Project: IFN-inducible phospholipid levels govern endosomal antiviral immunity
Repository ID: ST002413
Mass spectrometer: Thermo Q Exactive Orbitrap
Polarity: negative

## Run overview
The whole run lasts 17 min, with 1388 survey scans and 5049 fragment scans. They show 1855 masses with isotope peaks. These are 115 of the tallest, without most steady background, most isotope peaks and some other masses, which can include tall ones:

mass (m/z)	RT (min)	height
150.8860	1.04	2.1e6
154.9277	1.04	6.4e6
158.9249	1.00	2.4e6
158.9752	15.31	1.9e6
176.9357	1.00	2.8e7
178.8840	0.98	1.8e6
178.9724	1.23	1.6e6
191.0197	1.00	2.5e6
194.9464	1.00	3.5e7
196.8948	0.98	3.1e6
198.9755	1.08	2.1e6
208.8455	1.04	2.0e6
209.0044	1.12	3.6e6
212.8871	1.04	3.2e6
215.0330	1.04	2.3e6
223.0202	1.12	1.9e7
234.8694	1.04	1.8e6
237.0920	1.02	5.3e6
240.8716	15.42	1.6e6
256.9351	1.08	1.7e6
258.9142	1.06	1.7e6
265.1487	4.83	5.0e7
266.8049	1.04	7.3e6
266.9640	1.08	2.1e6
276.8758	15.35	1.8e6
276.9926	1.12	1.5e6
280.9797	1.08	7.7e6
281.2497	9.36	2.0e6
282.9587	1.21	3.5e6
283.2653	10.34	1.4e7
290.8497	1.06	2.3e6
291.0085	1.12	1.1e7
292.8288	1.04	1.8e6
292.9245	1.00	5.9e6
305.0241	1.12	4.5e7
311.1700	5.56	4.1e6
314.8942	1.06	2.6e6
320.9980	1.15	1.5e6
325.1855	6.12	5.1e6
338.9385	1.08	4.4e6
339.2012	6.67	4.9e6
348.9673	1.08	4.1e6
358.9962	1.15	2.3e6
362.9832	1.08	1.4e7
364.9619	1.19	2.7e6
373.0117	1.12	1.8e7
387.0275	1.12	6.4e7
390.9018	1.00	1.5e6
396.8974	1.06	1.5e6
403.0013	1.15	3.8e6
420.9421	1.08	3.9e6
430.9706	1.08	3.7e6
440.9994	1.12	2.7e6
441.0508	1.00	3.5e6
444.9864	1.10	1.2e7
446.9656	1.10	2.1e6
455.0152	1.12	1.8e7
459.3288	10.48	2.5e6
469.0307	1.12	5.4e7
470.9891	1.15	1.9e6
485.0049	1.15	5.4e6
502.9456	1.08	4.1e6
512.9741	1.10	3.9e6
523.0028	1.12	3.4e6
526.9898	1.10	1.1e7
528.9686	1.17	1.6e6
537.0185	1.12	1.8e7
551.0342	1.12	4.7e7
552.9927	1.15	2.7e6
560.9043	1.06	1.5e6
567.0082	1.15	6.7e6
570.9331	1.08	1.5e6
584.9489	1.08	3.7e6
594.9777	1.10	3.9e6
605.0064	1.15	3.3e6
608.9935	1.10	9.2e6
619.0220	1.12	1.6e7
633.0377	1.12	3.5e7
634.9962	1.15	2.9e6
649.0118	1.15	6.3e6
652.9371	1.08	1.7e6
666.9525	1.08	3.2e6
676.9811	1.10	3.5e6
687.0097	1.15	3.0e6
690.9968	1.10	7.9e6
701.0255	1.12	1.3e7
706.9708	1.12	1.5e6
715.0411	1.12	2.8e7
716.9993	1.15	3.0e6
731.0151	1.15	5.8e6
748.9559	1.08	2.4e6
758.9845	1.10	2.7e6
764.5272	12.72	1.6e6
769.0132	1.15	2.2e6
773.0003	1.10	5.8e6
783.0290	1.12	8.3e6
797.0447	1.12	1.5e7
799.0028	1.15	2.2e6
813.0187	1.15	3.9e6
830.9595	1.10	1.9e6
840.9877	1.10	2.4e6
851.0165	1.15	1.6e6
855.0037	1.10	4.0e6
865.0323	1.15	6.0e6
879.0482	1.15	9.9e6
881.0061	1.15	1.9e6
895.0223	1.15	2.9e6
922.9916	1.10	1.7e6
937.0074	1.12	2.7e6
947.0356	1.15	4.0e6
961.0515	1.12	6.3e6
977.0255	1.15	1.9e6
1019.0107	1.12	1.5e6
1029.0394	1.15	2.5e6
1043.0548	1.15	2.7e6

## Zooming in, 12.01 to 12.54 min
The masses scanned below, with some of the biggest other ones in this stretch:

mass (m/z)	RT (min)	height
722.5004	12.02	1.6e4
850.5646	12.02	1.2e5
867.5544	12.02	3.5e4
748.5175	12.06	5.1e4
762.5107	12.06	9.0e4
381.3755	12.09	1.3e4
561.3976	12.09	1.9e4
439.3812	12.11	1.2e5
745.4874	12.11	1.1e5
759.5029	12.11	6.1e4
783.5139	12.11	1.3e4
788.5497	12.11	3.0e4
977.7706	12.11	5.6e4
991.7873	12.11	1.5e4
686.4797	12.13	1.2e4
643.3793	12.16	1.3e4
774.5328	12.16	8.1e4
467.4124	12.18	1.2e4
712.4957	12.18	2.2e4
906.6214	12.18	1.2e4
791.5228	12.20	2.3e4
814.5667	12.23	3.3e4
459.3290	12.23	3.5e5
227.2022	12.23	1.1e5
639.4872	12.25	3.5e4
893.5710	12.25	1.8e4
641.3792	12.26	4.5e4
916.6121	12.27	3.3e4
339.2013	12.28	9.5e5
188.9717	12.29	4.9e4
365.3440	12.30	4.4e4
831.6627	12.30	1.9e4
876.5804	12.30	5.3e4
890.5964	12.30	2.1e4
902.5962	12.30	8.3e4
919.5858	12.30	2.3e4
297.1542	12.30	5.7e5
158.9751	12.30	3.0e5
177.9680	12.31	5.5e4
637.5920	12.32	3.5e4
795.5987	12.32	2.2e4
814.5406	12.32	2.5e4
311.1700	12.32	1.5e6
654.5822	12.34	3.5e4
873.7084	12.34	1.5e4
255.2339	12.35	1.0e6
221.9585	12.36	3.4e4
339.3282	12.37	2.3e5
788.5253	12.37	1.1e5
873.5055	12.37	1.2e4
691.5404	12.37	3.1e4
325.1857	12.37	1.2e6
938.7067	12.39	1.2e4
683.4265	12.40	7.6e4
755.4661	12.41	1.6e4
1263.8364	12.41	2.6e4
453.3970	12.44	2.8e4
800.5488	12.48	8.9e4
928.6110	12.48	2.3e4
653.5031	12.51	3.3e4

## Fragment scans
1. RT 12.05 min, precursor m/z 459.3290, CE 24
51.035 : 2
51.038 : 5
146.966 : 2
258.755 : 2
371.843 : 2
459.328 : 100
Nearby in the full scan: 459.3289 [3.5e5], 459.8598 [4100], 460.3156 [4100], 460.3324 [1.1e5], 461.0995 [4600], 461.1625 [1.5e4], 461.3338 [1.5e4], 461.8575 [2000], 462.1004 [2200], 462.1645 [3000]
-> Ion formula probably C32H43O2-. May be an in-source fragment.

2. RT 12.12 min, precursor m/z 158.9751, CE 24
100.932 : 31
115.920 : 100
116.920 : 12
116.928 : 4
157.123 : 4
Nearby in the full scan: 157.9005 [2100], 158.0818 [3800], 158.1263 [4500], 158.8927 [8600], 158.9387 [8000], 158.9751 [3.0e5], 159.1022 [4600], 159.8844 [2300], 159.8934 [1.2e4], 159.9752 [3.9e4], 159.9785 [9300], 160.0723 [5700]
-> Likely inorganic or metal-containing ion.

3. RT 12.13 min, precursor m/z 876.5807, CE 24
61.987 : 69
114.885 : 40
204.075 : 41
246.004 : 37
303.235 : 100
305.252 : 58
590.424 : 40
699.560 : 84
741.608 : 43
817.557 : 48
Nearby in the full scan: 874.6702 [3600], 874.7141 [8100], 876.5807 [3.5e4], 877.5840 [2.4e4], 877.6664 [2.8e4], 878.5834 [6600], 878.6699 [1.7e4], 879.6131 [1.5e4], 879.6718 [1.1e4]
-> Ion formula probably C49H83NO10P-.

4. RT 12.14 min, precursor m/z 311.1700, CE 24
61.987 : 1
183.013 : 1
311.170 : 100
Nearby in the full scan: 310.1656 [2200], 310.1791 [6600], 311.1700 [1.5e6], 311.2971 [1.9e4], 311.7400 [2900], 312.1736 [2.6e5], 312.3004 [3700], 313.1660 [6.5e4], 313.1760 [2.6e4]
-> Ion formula C17H27O3S-; adduct and structure open. Class: Benzene and substituted derivatives. A better scan would help confirm this.
Assigned peaks:
  311.170: C17H27O3S- precursor
  183.013: C8H7O3S-

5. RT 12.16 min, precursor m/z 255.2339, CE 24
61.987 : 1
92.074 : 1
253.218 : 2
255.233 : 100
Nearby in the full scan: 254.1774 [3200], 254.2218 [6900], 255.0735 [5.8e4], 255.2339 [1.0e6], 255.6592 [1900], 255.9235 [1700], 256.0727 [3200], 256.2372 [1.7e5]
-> Ion formula probably C16H31O2-.

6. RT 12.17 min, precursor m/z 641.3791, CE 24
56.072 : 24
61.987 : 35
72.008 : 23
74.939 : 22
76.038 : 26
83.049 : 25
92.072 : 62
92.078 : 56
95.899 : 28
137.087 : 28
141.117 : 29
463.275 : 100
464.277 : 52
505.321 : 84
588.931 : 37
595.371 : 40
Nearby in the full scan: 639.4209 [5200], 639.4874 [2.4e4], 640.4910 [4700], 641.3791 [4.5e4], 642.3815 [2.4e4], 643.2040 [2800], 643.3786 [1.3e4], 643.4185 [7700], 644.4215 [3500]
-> Neutral losses: CH2O2 to 595.371.

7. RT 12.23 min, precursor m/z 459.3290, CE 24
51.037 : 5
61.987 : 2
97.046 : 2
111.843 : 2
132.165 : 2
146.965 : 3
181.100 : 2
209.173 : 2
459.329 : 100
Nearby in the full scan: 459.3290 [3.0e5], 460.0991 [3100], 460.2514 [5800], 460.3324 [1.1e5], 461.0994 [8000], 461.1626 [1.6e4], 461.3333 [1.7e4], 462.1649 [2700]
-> Ion formula probably C32H43O2-. May be an in-source fragment.

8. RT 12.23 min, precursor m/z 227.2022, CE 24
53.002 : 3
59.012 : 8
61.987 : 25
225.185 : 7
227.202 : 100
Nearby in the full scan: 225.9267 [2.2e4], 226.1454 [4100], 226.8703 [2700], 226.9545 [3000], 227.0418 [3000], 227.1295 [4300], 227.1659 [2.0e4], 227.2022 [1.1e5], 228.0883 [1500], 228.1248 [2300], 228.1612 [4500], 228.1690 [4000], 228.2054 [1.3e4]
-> Ion formula C14H27O2-; adduct and structure open. May be an in-source fragment.

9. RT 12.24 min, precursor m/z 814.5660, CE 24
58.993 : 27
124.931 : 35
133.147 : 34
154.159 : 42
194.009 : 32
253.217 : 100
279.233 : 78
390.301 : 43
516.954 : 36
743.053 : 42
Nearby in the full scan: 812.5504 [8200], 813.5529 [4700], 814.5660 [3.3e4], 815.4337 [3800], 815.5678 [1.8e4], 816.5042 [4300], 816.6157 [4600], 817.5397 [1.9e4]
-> Likely formula C42H78NO8P ([M+CH3COO]-, ion C44H81NO10P-). Class: Glycerophospholipids. A better scan would help confirm this.
Assigned peaks:
  390.301: C24H40NO3-
  279.233: C18H31O2-
  253.217: C16H29O2-

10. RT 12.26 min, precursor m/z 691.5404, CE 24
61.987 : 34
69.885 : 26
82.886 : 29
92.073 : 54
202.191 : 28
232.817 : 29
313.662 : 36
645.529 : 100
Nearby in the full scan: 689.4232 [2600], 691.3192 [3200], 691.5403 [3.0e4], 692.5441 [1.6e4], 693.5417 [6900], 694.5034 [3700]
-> Likely inorganic or metal-containing ion.

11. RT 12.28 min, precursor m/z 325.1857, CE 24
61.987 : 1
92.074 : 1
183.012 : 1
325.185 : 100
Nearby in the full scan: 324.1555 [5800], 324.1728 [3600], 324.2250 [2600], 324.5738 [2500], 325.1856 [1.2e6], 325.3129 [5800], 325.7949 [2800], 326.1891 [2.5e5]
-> Ion formula C18H29O3S-; adduct and structure open. A better scan would help confirm this.
Assigned peaks:
  325.185: C18H29O3S- precursor
  183.012: C8H7O3S-

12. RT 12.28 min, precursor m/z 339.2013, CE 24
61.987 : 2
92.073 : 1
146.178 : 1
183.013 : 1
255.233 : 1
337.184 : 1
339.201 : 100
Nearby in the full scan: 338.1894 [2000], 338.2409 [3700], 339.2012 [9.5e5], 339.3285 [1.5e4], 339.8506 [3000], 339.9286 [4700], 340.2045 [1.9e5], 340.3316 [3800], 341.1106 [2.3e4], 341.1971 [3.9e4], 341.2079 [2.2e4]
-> Ion formula probably C19H31O3S-.

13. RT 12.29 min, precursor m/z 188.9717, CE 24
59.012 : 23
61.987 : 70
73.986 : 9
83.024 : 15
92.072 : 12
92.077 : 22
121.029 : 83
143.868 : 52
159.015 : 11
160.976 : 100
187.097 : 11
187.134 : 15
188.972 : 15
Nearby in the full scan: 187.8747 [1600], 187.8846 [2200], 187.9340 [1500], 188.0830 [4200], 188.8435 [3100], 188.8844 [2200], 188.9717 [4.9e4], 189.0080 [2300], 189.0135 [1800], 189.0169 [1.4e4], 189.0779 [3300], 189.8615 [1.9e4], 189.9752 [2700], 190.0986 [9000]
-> Neutral losses: CO to 160.976.

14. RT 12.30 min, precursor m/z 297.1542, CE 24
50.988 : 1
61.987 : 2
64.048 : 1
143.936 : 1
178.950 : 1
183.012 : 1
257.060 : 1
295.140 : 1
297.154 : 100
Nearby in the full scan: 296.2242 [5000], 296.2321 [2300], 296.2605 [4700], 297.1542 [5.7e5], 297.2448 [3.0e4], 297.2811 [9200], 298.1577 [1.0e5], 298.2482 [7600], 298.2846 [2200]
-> Ion formula C16H25O3S-; adduct and structure open. A better scan would help confirm this.

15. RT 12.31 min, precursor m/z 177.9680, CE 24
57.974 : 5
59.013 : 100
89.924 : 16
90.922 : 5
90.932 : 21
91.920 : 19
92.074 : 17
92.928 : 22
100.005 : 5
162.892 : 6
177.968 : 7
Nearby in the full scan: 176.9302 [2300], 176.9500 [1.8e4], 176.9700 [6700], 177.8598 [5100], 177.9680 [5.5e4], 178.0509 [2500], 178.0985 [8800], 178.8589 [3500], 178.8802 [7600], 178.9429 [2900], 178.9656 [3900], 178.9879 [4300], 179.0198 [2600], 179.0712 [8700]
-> Likely inorganic or metal-containing ion.

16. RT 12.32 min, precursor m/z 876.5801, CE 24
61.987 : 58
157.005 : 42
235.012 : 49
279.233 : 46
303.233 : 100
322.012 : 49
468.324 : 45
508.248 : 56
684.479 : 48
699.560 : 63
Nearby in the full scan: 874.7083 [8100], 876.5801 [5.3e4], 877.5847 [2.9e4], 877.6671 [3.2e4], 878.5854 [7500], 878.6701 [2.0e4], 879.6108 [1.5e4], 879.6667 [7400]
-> Ion formula probably C49H83NO10P-.
Assigned peaks:
  699.560: C47H73NO3-•
  684.479: C41H67NO5P-
  508.248: C26H39NO7P-
  468.324: C26H47NO4P-
  322.012: C13H9NO7P-
  303.233: C20H31O2-
  279.233: C18H31O2-

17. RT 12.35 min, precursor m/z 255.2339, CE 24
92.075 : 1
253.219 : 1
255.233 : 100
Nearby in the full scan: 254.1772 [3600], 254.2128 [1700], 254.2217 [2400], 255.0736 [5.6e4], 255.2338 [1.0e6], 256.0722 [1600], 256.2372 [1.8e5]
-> Ion formula probably C16H31O2-. May be an in-source fragment.

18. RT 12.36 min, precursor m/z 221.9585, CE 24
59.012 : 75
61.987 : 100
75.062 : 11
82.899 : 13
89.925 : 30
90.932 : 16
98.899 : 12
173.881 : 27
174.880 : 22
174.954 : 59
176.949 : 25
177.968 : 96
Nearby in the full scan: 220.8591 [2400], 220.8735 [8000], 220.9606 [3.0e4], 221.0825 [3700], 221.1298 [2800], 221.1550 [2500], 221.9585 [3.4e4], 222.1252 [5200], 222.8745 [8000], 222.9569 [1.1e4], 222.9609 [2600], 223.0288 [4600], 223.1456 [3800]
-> Likely inorganic or metal-containing ion.

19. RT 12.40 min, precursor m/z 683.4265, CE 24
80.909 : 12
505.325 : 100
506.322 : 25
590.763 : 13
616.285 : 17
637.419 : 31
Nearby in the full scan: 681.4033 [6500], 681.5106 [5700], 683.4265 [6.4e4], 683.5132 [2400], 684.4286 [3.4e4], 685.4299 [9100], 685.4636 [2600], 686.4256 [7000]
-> Ranked ion formulas (unconfirmed): C34H59N4O10-, score 0.30. Neutral losses: CH2O2 to 637.419.

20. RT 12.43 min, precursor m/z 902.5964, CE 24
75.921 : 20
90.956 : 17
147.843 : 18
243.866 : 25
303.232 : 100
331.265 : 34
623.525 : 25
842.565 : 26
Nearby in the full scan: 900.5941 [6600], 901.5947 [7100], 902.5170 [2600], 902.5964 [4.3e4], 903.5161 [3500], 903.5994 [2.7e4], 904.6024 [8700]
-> Likely the lipid PC 42:8 (C50H84NO8P, [M+HCOO]-).
Assigned peaks:
  623.525: C38H71O6-
  331.265: C22H35O2-
  303.232: C20H31O2-

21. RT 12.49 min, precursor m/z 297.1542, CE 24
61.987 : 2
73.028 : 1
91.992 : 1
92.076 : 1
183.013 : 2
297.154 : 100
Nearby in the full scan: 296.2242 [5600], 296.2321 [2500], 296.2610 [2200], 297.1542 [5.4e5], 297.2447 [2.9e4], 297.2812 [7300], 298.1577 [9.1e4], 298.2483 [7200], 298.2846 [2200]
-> Ion formula C16H25O3S-; adduct and structure open. A better scan would help confirm this.

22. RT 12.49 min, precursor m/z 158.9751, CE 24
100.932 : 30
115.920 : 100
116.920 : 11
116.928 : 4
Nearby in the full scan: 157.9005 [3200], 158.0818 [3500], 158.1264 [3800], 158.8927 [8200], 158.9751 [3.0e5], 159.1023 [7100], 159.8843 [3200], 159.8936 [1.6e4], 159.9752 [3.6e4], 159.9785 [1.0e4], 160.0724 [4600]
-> Likely inorganic or metal-containing ion.

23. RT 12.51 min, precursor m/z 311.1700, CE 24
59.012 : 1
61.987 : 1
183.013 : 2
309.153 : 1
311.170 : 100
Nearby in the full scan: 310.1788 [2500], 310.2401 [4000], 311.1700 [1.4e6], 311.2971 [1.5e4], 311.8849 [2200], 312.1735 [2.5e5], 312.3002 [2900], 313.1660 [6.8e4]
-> Ion formula probably C17H27O3S-.

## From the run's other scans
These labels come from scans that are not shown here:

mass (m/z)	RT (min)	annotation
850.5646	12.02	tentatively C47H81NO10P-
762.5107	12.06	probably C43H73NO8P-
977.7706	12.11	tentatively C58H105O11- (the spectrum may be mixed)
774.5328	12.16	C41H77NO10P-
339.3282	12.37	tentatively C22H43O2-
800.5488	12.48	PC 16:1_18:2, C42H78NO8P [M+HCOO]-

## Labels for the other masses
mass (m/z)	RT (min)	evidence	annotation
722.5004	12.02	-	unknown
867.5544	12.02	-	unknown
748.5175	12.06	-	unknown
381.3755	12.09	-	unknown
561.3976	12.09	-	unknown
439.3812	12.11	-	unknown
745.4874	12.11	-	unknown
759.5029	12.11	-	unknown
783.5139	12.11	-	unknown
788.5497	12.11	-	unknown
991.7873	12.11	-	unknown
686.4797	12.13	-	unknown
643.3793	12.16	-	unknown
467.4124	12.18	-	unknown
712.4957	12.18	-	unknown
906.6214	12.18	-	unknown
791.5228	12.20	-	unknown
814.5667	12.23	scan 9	probably C42H78NO8P [M+CH3COO]-
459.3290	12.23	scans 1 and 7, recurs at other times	tentatively C32H43O2- (perhaps background, or a peak's tail)
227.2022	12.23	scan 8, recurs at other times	probably C14H27O2- (perhaps background, or a peak's tail)
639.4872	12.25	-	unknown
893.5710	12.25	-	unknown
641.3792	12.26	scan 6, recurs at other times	unknown (perhaps background, or a peak's tail)
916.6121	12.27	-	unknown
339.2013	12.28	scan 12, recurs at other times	tentatively C19H31O3S- (perhaps background, or a peak's tail)
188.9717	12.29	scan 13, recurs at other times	unknown (perhaps background, or a peak's tail)
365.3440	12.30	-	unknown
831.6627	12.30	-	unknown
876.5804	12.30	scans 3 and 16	tentatively C49H83NO10P-
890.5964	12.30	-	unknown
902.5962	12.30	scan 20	likely PC 42:8, C50H84NO8P [M+HCOO]-
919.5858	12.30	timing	probably [M+NO3]- of the molecule that gives 902.5962 (likely PC 42:8)
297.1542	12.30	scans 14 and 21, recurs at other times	probably C16H25O3S- (perhaps background, or a peak's tail)
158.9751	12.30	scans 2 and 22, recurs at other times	probably an inorganic or metal-containing ion (perhaps background, or a peak's tail)
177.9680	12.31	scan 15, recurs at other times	probably an inorganic or metal-containing ion (perhaps background, or a peak's tail)
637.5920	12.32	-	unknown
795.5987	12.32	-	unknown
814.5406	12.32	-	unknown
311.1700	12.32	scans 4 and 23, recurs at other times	probably C17H27O3S- (perhaps background, or a peak's tail)
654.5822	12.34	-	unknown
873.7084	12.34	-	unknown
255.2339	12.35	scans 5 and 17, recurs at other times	tentatively C16H31O2- (perhaps background, or a peak's tail)
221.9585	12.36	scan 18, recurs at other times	probably an inorganic or metal-containing ion (perhaps background, or a peak's tail)
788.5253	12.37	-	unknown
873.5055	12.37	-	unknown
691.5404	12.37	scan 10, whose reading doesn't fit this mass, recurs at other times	unknown (perhaps background, or a peak's tail)
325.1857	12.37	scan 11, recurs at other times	probably C18H29O3S- (perhaps background, or a peak's tail)
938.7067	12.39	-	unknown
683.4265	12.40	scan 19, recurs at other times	unknown (perhaps background, or a peak's tail)
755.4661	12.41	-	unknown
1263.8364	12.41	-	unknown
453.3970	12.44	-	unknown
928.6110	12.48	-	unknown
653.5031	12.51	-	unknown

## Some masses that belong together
- At 12.30 min, 2 masses probably come from one molecule, likely PC 42:8 (C50H84NO8P): 902.5962 [M+HCOO]- and 919.5858 [M+NO3]-.